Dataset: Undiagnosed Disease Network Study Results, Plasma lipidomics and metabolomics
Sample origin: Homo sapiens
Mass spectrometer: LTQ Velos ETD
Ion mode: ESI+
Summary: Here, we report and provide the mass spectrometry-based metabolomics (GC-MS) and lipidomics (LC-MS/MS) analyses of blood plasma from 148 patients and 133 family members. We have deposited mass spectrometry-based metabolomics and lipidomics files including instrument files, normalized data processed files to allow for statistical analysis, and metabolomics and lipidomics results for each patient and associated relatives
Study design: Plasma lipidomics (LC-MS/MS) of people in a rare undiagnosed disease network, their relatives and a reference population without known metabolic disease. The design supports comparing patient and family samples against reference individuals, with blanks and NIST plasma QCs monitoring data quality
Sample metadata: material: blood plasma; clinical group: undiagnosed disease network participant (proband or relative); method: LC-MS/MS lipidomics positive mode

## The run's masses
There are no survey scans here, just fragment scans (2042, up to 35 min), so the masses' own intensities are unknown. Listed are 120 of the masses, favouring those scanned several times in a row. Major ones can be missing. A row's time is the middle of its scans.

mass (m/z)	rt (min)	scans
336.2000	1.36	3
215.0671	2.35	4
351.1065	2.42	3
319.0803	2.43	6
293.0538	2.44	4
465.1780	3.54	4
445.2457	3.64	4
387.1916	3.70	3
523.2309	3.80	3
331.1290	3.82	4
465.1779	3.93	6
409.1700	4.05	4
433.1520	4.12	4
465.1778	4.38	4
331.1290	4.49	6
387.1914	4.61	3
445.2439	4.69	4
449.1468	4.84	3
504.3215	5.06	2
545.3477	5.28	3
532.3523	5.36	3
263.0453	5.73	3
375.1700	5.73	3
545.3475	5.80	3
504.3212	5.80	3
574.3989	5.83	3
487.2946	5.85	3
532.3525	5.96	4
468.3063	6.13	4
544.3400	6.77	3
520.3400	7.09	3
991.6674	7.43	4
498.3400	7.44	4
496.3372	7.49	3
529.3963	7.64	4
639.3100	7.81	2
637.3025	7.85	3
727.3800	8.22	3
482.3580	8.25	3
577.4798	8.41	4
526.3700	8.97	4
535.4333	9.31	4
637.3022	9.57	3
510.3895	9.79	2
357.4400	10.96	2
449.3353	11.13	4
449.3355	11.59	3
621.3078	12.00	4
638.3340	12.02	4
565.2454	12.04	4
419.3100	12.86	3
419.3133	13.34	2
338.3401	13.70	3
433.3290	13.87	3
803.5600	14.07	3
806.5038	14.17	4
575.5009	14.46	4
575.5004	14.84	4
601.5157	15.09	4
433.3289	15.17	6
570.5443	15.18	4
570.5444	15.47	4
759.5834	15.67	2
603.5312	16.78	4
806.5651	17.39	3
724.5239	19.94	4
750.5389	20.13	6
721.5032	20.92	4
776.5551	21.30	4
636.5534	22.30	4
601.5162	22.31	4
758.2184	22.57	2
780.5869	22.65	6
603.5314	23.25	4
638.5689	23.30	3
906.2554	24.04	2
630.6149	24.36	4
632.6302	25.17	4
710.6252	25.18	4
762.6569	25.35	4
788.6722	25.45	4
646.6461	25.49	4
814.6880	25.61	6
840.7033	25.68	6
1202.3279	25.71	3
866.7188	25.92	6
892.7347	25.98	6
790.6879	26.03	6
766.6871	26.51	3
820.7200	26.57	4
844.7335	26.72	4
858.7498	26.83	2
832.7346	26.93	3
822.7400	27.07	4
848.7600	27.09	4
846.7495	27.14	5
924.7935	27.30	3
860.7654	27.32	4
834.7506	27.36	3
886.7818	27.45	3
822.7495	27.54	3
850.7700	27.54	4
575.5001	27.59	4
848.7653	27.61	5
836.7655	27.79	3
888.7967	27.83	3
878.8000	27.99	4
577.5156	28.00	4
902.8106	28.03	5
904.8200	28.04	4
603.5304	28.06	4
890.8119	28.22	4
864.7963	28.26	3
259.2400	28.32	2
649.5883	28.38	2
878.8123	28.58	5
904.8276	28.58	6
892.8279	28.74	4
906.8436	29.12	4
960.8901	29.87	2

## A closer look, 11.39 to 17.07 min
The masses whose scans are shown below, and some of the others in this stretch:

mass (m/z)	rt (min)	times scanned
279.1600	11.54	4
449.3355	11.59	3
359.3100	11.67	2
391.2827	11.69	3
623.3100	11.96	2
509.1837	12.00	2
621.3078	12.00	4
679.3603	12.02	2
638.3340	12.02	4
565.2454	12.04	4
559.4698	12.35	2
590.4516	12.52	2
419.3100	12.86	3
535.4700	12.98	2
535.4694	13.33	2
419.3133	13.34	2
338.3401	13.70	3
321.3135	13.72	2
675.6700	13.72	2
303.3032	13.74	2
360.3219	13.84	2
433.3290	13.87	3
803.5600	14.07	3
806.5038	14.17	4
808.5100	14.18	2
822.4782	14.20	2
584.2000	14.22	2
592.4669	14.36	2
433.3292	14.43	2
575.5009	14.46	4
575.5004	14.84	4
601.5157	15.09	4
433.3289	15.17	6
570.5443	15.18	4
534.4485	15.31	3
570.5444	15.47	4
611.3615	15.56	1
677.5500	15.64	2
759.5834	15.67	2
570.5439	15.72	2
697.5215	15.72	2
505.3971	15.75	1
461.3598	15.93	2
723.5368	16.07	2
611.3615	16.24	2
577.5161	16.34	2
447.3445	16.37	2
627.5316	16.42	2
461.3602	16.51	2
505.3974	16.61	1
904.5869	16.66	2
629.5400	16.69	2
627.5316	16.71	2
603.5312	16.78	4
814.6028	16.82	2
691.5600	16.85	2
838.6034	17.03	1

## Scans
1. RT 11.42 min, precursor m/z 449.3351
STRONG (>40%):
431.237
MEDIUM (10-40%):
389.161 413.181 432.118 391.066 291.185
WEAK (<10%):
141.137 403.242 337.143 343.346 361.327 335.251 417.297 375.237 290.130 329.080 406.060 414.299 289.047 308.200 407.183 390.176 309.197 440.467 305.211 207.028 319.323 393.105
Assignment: Tentative composition C26H45N2O4+. A better scan would help confirm this. Some main peaks are unassigned, so the spectrum may be mixed.

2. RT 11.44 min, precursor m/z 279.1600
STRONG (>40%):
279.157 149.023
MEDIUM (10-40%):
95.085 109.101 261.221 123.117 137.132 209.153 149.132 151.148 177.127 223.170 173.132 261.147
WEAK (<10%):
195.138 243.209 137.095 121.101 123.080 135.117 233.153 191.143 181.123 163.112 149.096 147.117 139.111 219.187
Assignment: Tentative formulas, best first: C13H27O4S+, score 0.69. If right, neutral C13H26O4S, [M+H]+. If C13H27O4S+: peaks explained: 209.153 C13H21O2+, 195.138 C12H19O2+, 191.143 C13H19O+, 177.127 C12H17O+, 173.132 C13H17+, 163.112 C11H15O+, 151.148 C11H19+, 149.132 C11H17+, 149.096 C10H13O+, 147.117 C11H15+, 139.111 C9H15O+, 137.132 C10H17+, 137.095 C9H13O+, 135.117 C10H15+, 123.117 C9H15+, 123.080 C8H11O+, 121.101 C9H13+, 109.101 C8H13+, 95.085 C7H11+. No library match.

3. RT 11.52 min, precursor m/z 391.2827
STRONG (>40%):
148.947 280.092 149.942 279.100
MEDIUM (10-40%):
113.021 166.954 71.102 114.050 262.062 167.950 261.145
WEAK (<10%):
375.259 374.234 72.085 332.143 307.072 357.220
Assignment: Tentative composition C24H39O4+. A better scan would help confirm this. Some main peaks are unassigned, so the spectrum may be mixed.

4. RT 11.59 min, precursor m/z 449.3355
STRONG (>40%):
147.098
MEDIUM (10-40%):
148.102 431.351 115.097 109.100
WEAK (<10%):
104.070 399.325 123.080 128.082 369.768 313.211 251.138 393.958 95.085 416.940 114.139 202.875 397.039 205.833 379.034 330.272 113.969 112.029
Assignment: Tentative composition C26H45N2O4+. A better scan would help confirm this. Some main peaks are unassigned, so the spectrum may be mixed.

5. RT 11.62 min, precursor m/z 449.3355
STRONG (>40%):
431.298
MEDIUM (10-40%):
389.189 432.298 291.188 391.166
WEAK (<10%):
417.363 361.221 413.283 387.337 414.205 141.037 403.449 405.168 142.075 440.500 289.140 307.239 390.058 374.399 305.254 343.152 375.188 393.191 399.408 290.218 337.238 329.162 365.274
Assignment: Tentative composition C26H45N2O4+. A better scan would help confirm this. Some main peaks are unassigned, so the spectrum may be mixed.

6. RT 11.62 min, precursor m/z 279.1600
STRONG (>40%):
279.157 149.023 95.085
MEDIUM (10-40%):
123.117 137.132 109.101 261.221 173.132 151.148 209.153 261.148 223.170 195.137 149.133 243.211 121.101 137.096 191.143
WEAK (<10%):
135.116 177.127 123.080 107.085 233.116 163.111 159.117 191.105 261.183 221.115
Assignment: Tentative formulas, best first: C13H27O4S+, score 0.54. If right, neutral C13H26O4S, [M+H]+. If C13H27O4S+: fragments: 209.153 C13H21O2+, 195.137 C12H19O2+, 191.143 C13H19O+, 177.127 C12H17O+, 173.132 C13H17+, 163.111 C11H15O+, 159.117 C12H15+, 151.148 C11H19+, 149.133 C11H17+, 137.132 C10H17+, 137.096 C9H13O+, 135.116 C10H15+, 123.117 C9H15+, 123.080 C8H11O+, 121.101 C9H13+, 109.101 C8H13+, 107.085 C8H11+, 95.085 C7H11+. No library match.

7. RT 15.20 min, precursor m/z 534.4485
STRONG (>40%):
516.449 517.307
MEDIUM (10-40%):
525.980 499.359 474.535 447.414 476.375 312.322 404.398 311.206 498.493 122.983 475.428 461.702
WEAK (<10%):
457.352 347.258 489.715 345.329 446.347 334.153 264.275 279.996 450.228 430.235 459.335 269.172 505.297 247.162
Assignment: Tentative composition C33H60NO4+. A better scan would help confirm this. Some main peaks are unassigned, so the spectrum may be mixed.

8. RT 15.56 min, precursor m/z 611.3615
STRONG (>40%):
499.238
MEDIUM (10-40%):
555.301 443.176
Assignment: Tentative composition C40H52O3P+. Estimated probability 0.66. Likely class: Benzene and substituted derivatives.
Fragment ions: m/z 443.176 C28H28O3P+; m/z 499.238 C32H36O3P+; m/z 555.301 C36H44O3P+
Structure candidates for C40H51O3P [M+H]+, most likely first: 10% CC(C)(C)c1ccc(OP(Oc2ccc(-c3ccccc3)cc2)Oc2ccc(C(C)(C)C)cc2C(C)(C)C)c(C(C)(C)C)c1 (in silico); 90% none of these

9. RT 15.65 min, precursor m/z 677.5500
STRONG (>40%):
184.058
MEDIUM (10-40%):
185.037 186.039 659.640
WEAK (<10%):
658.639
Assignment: Reads as inorganic or metal-containing ion. A better scan would help confirm this. Estimated probability 0.69.

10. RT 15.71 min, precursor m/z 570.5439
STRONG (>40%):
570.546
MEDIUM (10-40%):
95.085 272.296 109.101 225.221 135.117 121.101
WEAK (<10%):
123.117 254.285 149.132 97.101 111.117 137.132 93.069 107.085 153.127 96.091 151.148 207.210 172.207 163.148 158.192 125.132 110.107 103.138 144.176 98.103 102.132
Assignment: By mass alone: 163.148 C12H19+, 153.127 C10H17O+, 151.148 C11H19+, 149.132 C11H17+, 137.132 C10H17+, 135.117 C10H15+, 125.132 C9H17+, 123.117 C9H15+, 121.101 C9H13+, 111.117 C8H15+, 109.101 C8H13+, 107.085 C8H11+, 97.101 C7H13+, 95.085 C7H11+, 93.069 C7H9+. Formula: undetermined. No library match.

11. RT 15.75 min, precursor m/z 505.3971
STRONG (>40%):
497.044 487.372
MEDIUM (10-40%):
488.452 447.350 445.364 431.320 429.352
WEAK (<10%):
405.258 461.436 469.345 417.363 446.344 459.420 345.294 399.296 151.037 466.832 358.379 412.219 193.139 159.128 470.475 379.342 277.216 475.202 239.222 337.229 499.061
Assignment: Tentative composition C30H53N2O4+. A better scan would help confirm this. Some main peaks are unassigned, so the spectrum may be mixed.

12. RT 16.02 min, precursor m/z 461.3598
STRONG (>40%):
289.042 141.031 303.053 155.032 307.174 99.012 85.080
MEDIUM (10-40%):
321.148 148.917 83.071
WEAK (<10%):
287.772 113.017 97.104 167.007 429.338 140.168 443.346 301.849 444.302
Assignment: Tentative composition C29H49O4+. A better scan would help confirm this. Some main peaks are unassigned, so the spectrum may be mixed.

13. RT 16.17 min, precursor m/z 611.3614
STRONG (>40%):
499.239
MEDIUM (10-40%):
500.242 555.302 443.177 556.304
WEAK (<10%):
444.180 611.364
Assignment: Tentative composition C40H52O3P+. Estimated probability 0.66. Likely class: Benzene and substituted derivatives.
Fragment ions: m/z 443.177 C28H28O3P+; m/z 499.239 C32H36O3P+; m/z 555.302 C36H44O3P+; m/z 611.364 C40H52O3P+ (precursor)
Structure candidates for C40H51O3P [M+H]+, most likely first: 10% CC(C)(C)c1ccc(OP(Oc2ccc(-c3ccccc3)cc2)Oc2ccc(C(C)(C)C)cc2C(C)(C)C)c(C(C)(C)C)c1 (in silico); 90% none of these

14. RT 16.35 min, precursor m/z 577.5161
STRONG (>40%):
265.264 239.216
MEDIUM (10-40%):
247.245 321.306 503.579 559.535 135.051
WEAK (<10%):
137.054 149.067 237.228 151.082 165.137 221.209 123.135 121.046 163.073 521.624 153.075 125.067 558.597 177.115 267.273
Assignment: Tentative composition C37H69O4+.

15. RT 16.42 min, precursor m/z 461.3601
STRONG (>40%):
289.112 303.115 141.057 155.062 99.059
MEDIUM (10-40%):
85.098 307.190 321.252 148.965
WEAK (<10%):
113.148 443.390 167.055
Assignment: Tentative composition C29H49O4+. A better scan would help confirm this. Some main peaks are unassigned, so the spectrum may be mixed.

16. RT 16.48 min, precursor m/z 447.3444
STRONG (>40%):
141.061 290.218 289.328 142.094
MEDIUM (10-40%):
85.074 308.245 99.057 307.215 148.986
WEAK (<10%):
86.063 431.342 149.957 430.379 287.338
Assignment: Tentative composition C28H47O4+. A better scan would help confirm this. Some main peaks are unassigned, so the spectrum may be mixed.

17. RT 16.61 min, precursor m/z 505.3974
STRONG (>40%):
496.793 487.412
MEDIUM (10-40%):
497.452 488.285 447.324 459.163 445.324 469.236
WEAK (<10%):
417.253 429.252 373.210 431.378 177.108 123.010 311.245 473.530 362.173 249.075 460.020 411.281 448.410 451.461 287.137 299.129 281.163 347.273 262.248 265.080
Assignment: Tentative composition C30H53N2O4+. A better scan would help confirm this. Some main peaks are unassigned, so the spectrum may be mixed.

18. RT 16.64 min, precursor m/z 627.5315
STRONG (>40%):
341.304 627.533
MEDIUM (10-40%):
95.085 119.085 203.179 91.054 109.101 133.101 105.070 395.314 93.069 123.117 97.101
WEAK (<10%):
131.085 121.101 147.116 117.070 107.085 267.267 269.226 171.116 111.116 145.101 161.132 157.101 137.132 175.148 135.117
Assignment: Tentative composition C41H71O4+.
Fragment ions: m/z 91.054 C7H7+; m/z 93.069 C7H9+; m/z 95.085 C7H11+; m/z 97.101 C7H13+; m/z 105.070 C8H9+; m/z 107.085 C8H11+; m/z 109.101 C8H13+; m/z 111.116 C8H15+; m/z 117.070 C9H9+; m/z 119.085 C9H11+; m/z 121.101 C9H13+; m/z 123.117 C9H15+; m/z 131.085 C10H11+; m/z 133.101 C10H13+; m/z 135.117 C10H15+; m/z 137.132 C10H17+; m/z 145.101 C11H13+; m/z 147.116 C11H15+; m/z 157.101 C12H13+; m/z 161.132 C12H17+; m/z 171.116 C13H15+; m/z 175.148 C13H19+; m/z 203.179 C15H23+; m/z 267.267 C18H35O+; m/z 269.226 C20H29+; m/z 341.304 C21H41O3+; m/z 395.314 C24H43O4+; m/z 627.533 C41H71O4+ (precursor)

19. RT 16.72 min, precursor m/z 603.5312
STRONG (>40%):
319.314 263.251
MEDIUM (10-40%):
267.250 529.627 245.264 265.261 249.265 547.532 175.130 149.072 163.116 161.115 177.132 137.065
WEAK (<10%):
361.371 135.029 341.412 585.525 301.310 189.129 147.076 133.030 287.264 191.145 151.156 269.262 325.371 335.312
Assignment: The ion is C39H71O4+. A better scan would help confirm this.

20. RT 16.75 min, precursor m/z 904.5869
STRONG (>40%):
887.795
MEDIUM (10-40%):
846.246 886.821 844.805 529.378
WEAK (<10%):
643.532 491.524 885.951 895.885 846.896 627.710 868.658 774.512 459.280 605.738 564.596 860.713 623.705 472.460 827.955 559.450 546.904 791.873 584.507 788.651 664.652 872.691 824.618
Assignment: Tentative composition C47H87NO13P+. Some main peaks are unassigned, so the spectrum may be mixed.

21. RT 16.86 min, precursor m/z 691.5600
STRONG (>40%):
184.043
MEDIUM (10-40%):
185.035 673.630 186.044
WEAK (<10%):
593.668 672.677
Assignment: Reads as inorganic or metal-containing ion. A better scan would help confirm this. Estimated probability 0.68.

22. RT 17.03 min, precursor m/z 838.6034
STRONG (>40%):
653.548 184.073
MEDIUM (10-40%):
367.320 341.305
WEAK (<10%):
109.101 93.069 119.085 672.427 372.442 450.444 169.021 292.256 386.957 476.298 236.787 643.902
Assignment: By mass alone: 119.085 C9H11+, 109.101 C8H13+, 93.069 C7H9+. Formula: undetermined. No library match.

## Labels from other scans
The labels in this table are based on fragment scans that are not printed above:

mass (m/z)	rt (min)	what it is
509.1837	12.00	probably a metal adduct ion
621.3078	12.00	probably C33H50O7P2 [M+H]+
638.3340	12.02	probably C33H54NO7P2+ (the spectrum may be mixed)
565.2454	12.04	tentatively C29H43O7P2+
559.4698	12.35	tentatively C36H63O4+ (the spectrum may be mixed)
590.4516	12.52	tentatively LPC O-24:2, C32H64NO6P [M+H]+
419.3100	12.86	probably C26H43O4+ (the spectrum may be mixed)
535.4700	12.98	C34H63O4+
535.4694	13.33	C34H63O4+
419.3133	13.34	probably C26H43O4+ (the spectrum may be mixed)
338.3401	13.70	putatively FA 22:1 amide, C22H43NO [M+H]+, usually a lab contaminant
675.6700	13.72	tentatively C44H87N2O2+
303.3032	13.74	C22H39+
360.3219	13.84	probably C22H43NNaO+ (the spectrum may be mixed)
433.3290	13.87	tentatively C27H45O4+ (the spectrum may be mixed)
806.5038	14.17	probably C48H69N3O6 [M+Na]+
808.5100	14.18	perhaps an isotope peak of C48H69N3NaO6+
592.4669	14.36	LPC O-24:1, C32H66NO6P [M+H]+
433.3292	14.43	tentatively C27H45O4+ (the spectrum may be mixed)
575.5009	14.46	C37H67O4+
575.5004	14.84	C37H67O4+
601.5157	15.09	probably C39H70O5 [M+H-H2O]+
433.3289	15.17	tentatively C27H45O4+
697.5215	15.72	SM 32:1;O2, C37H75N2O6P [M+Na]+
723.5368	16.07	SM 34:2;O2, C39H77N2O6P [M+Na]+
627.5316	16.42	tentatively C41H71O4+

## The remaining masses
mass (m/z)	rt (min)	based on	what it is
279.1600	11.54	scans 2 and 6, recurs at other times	unknown (perhaps background, or a peak's tail)
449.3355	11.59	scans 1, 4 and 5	tentatively C26H45N2O4+ (the spectrum may be mixed)
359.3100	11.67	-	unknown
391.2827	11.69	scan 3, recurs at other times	tentatively C24H39O4+ (the spectrum may be mixed) (perhaps background, or a peak's tail)
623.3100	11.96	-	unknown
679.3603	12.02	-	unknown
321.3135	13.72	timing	probably [M+H-NH3]+ of the molecule that gives 338.3401 (putatively FA 22:1 amide), usually a lab contaminant
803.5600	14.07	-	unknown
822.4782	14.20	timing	probably [M+K]+ of the molecule that gives 806.5038 (C48H69N3O6)
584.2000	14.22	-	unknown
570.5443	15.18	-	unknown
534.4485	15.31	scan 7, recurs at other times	tentatively C33H60NO4+ (the spectrum may be mixed) (perhaps background, or a peak's tail)
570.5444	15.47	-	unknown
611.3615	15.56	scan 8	tentatively C40H52O3P+
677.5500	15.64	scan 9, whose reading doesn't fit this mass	unknown
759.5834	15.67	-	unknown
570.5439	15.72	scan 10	unknown
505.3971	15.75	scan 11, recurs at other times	tentatively C30H53N2O4+ (the spectrum may be mixed) (perhaps background, or a peak's tail)
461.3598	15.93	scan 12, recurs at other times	tentatively C29H49O4+ (the spectrum may be mixed) (perhaps background, or a peak's tail)
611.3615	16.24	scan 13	tentatively C40H52O3P+
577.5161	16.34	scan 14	tentatively C37H69O4+
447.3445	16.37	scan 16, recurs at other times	tentatively C28H47O4+ (the spectrum may be mixed) (perhaps background, or a peak's tail)
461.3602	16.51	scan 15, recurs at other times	tentatively C29H49O4+ (the spectrum may be mixed) (perhaps background, or a peak's tail)
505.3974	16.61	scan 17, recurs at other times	tentatively C30H53N2O4+ (the spectrum may be mixed) (perhaps background, or a peak's tail)
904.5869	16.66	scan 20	tentatively C47H87NO13P+ (the spectrum may be mixed)
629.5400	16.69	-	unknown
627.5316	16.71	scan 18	tentatively C41H71O4+
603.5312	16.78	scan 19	probably C39H71O4+
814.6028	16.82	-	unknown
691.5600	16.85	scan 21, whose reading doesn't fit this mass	unknown
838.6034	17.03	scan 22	unknown

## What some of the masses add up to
- At 13.70 min, 2 masses probably come from one molecule, putatively FA 22:1 amide (C22H43NO), usually a lab contaminant: 338.3401 [M+H]+ and 321.3135 [M+H-NH3]+.
- At 14.17 min, 2 masses probably come from one molecule, C48H69N3O6: 806.5038 [M+Na]+ and 822.4782 [M+K]+.